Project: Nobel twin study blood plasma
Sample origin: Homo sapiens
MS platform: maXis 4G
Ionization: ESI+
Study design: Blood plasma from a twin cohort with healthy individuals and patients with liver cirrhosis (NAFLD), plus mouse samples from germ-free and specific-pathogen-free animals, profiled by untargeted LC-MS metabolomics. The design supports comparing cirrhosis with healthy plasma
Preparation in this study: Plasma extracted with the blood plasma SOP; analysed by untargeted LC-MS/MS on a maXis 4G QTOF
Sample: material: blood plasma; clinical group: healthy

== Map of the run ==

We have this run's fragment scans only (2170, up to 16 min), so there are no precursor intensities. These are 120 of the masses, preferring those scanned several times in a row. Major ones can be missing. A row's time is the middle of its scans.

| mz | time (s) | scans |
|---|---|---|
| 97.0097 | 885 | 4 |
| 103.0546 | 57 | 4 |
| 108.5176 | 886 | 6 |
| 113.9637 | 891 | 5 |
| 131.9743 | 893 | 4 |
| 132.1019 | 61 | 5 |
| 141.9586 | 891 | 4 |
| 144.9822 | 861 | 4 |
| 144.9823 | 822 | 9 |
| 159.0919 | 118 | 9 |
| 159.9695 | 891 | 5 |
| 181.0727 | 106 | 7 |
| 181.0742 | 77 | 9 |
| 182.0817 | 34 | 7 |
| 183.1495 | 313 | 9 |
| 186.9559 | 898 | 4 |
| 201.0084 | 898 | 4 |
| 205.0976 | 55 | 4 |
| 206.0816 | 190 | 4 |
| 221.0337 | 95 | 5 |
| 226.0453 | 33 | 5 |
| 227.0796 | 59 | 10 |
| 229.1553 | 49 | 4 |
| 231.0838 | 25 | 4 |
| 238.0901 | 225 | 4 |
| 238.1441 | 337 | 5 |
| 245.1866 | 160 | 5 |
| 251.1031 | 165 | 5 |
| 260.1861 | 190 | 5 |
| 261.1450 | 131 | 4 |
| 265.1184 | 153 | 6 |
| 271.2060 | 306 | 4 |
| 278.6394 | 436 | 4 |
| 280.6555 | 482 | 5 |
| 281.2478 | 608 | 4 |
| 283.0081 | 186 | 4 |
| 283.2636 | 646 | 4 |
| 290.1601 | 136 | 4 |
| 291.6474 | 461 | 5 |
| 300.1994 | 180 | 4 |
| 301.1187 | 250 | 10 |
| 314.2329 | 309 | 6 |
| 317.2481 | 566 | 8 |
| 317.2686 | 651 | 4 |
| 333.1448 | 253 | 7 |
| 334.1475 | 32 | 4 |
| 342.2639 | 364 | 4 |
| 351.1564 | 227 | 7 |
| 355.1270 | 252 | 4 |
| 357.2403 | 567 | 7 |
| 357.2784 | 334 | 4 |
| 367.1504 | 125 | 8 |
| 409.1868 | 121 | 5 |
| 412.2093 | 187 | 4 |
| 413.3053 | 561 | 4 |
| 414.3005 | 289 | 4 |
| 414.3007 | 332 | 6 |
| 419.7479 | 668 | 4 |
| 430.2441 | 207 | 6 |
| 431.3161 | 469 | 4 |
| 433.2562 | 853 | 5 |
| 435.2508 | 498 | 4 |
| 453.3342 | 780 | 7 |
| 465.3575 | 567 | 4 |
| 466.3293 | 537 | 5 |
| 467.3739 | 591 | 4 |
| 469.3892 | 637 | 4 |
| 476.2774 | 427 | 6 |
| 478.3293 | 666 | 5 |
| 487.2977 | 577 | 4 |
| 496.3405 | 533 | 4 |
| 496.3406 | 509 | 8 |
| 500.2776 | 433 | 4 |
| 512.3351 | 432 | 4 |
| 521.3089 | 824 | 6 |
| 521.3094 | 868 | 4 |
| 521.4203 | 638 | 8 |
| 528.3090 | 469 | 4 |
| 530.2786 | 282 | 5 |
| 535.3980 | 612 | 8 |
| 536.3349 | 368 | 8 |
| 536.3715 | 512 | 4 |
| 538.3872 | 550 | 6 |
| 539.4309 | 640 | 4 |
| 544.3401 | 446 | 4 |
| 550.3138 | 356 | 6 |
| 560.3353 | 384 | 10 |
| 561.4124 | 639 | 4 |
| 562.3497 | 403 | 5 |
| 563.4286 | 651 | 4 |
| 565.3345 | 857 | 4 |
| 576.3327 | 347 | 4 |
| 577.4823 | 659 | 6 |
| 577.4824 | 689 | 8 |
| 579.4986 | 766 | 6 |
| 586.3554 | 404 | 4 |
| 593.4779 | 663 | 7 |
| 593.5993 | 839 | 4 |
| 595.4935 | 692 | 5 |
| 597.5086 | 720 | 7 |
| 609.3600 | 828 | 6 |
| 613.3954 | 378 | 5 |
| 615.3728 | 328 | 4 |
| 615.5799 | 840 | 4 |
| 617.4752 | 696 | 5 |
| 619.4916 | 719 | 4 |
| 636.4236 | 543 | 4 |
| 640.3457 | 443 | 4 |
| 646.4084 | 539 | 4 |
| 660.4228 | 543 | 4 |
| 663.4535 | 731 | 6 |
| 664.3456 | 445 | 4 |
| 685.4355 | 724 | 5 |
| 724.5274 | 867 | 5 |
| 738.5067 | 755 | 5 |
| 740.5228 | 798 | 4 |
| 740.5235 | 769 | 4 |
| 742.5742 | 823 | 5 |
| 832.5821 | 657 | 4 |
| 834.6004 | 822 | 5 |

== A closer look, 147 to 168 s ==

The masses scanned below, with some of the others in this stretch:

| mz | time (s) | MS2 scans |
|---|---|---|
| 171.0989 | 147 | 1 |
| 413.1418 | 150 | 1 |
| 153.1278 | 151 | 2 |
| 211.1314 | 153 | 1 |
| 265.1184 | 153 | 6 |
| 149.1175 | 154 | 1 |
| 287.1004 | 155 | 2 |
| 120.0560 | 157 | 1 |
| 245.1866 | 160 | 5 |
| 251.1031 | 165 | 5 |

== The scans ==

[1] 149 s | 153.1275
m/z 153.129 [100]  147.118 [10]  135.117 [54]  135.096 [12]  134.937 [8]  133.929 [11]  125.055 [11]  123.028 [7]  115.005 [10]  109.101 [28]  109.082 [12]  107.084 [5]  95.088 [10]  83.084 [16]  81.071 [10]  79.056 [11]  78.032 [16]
Losses from the precursor: H2O to 135.117. Formula candidates: C10H17O+ 0.60. If C10H17O+: assigned ions: 135.117 C10H15+, 109.101 C8H13+.

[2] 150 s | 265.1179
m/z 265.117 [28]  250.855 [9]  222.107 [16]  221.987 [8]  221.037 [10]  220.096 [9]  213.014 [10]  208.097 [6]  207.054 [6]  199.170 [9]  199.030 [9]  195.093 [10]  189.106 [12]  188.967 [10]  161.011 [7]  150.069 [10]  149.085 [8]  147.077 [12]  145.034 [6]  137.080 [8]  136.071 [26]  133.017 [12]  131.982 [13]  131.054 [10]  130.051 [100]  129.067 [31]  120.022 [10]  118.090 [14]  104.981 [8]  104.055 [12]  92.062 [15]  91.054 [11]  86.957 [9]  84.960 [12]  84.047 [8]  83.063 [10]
[M+H]+ of C13H16N2O4; best candidate, uncertain: Phenylacetylglutamine, NC(=O)CCC(NC(=O)Cc1ccccc1)C(=O)O.

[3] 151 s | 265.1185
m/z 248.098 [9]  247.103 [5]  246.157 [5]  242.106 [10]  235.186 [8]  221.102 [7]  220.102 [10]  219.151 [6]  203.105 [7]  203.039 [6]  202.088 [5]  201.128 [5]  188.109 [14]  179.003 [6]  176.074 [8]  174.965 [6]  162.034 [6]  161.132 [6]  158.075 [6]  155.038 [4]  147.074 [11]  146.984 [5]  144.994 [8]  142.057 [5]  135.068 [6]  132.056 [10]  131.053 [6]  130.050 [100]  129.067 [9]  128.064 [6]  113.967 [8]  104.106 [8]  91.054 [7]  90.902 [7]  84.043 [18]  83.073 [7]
[M+H]+ of C13H16N2O4; best candidate, uncertain: Phenylacetylglutamine, NC(=O)CCC(NC(=O)Cc1ccccc1)C(=O)O. Confidence 0.56. Likely class: Carboxylic acids and derivatives.
Peak assignments: 91.054 = C7H7+; 129.067 = C5H9N2O2+; 130.050 = C5H8NO3+; 161.132 = C12H17+
Candidates for C13H16N2O4 [M+H]+, with the chance of each: Phenylacetylglutamine, NC(=O)CCC(NC(=O)Cc1ccccc1)C(=O)O (0.56); (2-phenylacetyl) (2S)-2,5-diamino-5-oxopentanoate, NC(=O)CCC(N)C(=O)OC(=O)Cc1ccccc1 (0.03); not listed (0.41)

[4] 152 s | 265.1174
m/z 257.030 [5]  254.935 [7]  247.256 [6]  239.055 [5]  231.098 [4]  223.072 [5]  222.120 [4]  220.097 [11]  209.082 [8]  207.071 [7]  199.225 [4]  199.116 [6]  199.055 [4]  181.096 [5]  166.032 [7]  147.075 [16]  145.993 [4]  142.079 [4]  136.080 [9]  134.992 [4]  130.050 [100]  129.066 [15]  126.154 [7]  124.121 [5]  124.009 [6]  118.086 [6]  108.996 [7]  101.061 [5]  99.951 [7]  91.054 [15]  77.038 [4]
[M+H]+ of C13H16N2O4; best candidate, uncertain: Phenylacetylglutamine, NC(=O)CCC(NC(=O)Cc1ccccc1)C(=O)O. Confidence 0.52. Likely class: Carboxylic acids and derivatives. A better scan would help confirm this.
Peak assignments: 77.038 = C6H5+; 91.054 = C7H7+; 118.086 = C5H12NO2+; 129.066 = C5H9N2O2+; 130.050 = C5H8NO3+; 220.097 = C12H14NO3+; 223.072 = C10H11N2O4+
Candidates for C13H16N2O4 [M+H]+, with the chance of each: Phenylacetylglutamine, NC(=O)CCC(NC(=O)Cc1ccccc1)C(=O)O (0.52); not listed (0.48)

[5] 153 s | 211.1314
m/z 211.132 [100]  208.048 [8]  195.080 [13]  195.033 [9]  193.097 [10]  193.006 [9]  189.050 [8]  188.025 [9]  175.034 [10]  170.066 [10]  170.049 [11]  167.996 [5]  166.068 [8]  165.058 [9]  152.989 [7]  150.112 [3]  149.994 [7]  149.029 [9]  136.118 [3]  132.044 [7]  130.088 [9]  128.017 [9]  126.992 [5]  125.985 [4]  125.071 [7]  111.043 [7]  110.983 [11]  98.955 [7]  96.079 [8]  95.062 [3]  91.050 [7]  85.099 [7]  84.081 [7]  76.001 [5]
No annotation.

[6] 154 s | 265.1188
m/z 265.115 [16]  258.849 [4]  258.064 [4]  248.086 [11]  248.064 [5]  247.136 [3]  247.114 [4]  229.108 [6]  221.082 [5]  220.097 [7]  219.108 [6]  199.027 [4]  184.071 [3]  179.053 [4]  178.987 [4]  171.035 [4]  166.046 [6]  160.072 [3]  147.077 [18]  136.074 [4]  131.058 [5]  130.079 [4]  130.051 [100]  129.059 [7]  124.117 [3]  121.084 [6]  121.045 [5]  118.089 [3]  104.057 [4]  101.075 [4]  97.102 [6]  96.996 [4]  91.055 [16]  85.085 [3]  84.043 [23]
[M+H]+ of C13H16N2O4; best candidate, uncertain: Phenylacetylglutamine, NC(=O)CCC(NC(=O)Cc1ccccc1)C(=O)O. Confidence 0.56. Likely class: Carboxylic acids and derivatives.
Peak assignments: 91.055 = C7H7+; 97.102 = C7H13+; 130.051 = C5H8NO3+; 147.077 = C5H11N2O3+; 220.097 = C12H14NO3+; 265.115 = C13H17N2O4+ (precursor)
Candidates for C13H16N2O4 [M+H]+, with the chance of each: Phenylacetylglutamine, NC(=O)CCC(NC(=O)Cc1ccccc1)C(=O)O (0.56); not listed (0.44)

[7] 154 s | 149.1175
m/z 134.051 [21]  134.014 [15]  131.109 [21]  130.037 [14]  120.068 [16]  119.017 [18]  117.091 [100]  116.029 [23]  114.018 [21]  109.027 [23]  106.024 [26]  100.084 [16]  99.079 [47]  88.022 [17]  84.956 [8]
Ion C7H17O3+, likely [M+H]+ of C7H16O3; structure open.

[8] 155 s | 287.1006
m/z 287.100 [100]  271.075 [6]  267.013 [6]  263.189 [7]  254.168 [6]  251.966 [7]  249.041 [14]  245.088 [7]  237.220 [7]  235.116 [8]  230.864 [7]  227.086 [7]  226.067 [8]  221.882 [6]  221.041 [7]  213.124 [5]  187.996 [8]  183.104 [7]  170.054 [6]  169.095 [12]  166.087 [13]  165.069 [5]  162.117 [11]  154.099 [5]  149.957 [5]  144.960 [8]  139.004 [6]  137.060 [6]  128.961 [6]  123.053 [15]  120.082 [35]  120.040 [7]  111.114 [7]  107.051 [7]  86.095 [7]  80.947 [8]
Elutes with scan 2, and together they fit one molecule, C13H16N2O4, as [M+H]+ there and [M+Na]+ here. That would make the ion C13H16N2NaO4+.

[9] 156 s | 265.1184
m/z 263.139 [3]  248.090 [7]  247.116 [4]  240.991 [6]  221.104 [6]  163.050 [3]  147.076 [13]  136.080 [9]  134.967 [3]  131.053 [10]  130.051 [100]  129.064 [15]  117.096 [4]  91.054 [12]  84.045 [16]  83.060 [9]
[M+H]+ of C13H16N2O4; best candidate, uncertain: Phenylacetylglutamine, NC(=O)CCC(NC(=O)Cc1ccccc1)C(=O)O. Confidence 0.52. Likely class: Carboxylic acids and derivatives. A better scan would help confirm this.
Peak assignments: 83.060 = C4H7N2+; 84.045 = C4H6NO+; 91.054 = C7H7+; 130.051 = C5H8NO3+; 147.076 = C5H11N2O3+
Candidates for C13H16N2O4 [M+H]+, with the chance of each: Phenylacetylglutamine, NC(=O)CCC(NC(=O)Cc1ccccc1)C(=O)O (0.52); not listed (0.48)

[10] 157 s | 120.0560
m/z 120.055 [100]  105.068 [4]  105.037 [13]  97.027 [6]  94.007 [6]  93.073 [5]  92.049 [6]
Tentative composition C6H6N3+. Possibly formed in the source.

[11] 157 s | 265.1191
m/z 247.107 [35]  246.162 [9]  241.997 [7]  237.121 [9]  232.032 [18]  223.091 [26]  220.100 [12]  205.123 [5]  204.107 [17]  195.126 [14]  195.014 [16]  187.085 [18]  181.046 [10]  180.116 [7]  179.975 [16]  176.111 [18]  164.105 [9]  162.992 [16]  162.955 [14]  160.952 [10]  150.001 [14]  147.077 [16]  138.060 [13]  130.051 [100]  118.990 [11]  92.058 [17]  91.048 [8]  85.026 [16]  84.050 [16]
[M+H]+ of C13H16N2O4; best candidate, uncertain: Phenylacetylglutamine, NC(=O)CCC(NC(=O)Cc1ccccc1)C(=O)O.

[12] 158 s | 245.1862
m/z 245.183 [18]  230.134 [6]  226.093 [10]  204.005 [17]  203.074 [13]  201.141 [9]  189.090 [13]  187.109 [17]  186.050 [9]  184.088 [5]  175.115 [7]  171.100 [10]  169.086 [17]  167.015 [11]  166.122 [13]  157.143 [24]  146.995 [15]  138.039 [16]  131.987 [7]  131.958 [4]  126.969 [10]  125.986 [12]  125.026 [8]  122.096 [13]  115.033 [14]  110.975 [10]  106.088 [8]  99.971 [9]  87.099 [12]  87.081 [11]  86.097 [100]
Ion C12H25N2O3+, likely [M+H]+ of C12H24N2O3; structure open.

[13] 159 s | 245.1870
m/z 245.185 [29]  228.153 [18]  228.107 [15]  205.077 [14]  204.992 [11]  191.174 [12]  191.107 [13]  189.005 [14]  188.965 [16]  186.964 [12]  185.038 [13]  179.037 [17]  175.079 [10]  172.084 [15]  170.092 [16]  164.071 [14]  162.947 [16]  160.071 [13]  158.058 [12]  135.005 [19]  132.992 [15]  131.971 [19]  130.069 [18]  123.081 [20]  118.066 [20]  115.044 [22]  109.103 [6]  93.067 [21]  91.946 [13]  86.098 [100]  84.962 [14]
Ion formula C12H25N2O3+; adduct and structure open. A better scan would help confirm this. Some main peaks are unassigned, so the spectrum may be mixed.

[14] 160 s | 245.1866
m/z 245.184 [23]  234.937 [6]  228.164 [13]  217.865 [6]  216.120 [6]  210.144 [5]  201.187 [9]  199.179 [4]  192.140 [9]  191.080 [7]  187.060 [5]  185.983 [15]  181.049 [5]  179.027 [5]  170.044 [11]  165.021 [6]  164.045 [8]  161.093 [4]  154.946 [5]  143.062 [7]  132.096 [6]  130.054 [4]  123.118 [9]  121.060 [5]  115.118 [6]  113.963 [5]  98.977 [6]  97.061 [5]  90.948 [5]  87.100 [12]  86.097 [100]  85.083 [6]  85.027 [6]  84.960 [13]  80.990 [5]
Ion C12H25N2O3+, likely [M+H]+ of C12H24N2O3; structure open. Confidence 0.86. Likely class: Carboxylic acids and derivatives.
Peak assignments: 86.097 = C5H12N+; 161.093 = C6H13N2O3+; 245.184 = C12H25N2O3+ (precursor)
Candidates for C12H24N2O3 [M+H]+, with the chance of each: Leucylleucine, CC(C)CC(N)C(=O)NC(CC(C)C)C(=O)O (0.10); H-Leu-Ile-OH, CCC(C)C(NC(=O)C(N)CC(C)C)C(=O)O (0.07); not listed (0.83)

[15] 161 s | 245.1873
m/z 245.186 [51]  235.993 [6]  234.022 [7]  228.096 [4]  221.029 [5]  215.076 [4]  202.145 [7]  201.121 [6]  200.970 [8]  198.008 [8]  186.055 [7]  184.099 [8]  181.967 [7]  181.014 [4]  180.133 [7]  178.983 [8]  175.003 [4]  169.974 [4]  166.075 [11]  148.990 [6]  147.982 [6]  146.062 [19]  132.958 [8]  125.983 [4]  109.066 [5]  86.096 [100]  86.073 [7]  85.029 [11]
Ion C12H25N2O3+, likely [M+H]+ of C12H24N2O3; structure open. Confidence 0.88. Likely class: Carboxylic acids and derivatives. A better scan would help confirm this.
Peak assignments: 85.029 = C4H5O2+; 86.096 = C5H12N+; 109.066 = C7H9O+; 245.186 = C12H25N2O3+ (precursor)
Candidates for C12H24N2O3 [M+H]+, with the chance of each: Leucylleucine, CC(C)CC(N)C(=O)NC(CC(C)C)C(=O)O (0.21); H-Leu-Ile-OH, CCC(C)C(NC(=O)C(N)CC(C)C)C(=O)O (0.10); H-Ile-Leu-OH, CCC(C)C(N)C(=O)NC(CC(C)C)C(=O)O (0.05); Isoleucylisoleucine, CCC(C)C(N)C(=O)NC(C(=O)O)C(C)CC (0.03); not listed (0.61)

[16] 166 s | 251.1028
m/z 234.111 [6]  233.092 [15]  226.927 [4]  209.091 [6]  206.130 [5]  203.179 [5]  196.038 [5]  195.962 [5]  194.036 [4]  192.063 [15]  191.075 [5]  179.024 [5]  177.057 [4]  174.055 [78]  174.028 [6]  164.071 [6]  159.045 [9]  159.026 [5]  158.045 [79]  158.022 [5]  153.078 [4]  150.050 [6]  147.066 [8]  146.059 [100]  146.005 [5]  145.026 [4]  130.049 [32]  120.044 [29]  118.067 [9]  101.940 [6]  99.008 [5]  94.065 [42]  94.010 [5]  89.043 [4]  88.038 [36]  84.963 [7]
Ion C12H15N2O4+, likely [M+H]+ of C12H14N2O4; structure open. Confidence 0.95. Likely class: Organooxygen compounds.
Peak assignments: 88.038 = C3H6NO2+; 94.065 = C6H8N+; 99.008 = C4H3O3+; 120.044 = C7H6NO+; 146.059 = C9H8NO+; 147.066 = C6H11O4+; 158.045 = C6H8NO4+; 164.071 = C9H10NO2+; 174.055 = C10H8NO2+; 209.091 = C10H13N2O3+; 233.092 = C12H13N2O3+

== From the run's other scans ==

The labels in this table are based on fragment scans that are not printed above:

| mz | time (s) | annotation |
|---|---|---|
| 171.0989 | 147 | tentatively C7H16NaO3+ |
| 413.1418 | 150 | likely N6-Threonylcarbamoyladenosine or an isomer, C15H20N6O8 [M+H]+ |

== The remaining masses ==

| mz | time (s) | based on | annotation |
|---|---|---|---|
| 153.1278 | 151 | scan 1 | unassigned |
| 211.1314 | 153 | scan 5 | unassigned |
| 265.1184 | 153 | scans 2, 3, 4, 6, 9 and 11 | tentatively Phenylacetylglutamine, C13H16N2O4 [M+H]+ |
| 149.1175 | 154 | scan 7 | probably C7H16O3 [M+H]+ |
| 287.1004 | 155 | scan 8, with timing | probably [M+Na]+ of the molecule that gives 265.1184 (tentatively Phenylacetylglutamine) |
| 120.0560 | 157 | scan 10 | tentatively C6H6N3+ |
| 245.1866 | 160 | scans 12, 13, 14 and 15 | probably C12H24N2O3 [M+H]+ |
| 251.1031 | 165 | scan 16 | probably C12H14N2O4 [M+H]+ |

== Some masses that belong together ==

- At 153 s, 2 masses probably come from one molecule, tentatively Phenylacetylglutamine (C13H16N2O4): 265.1184 [M+H]+ and 287.1004 [M+Na]+.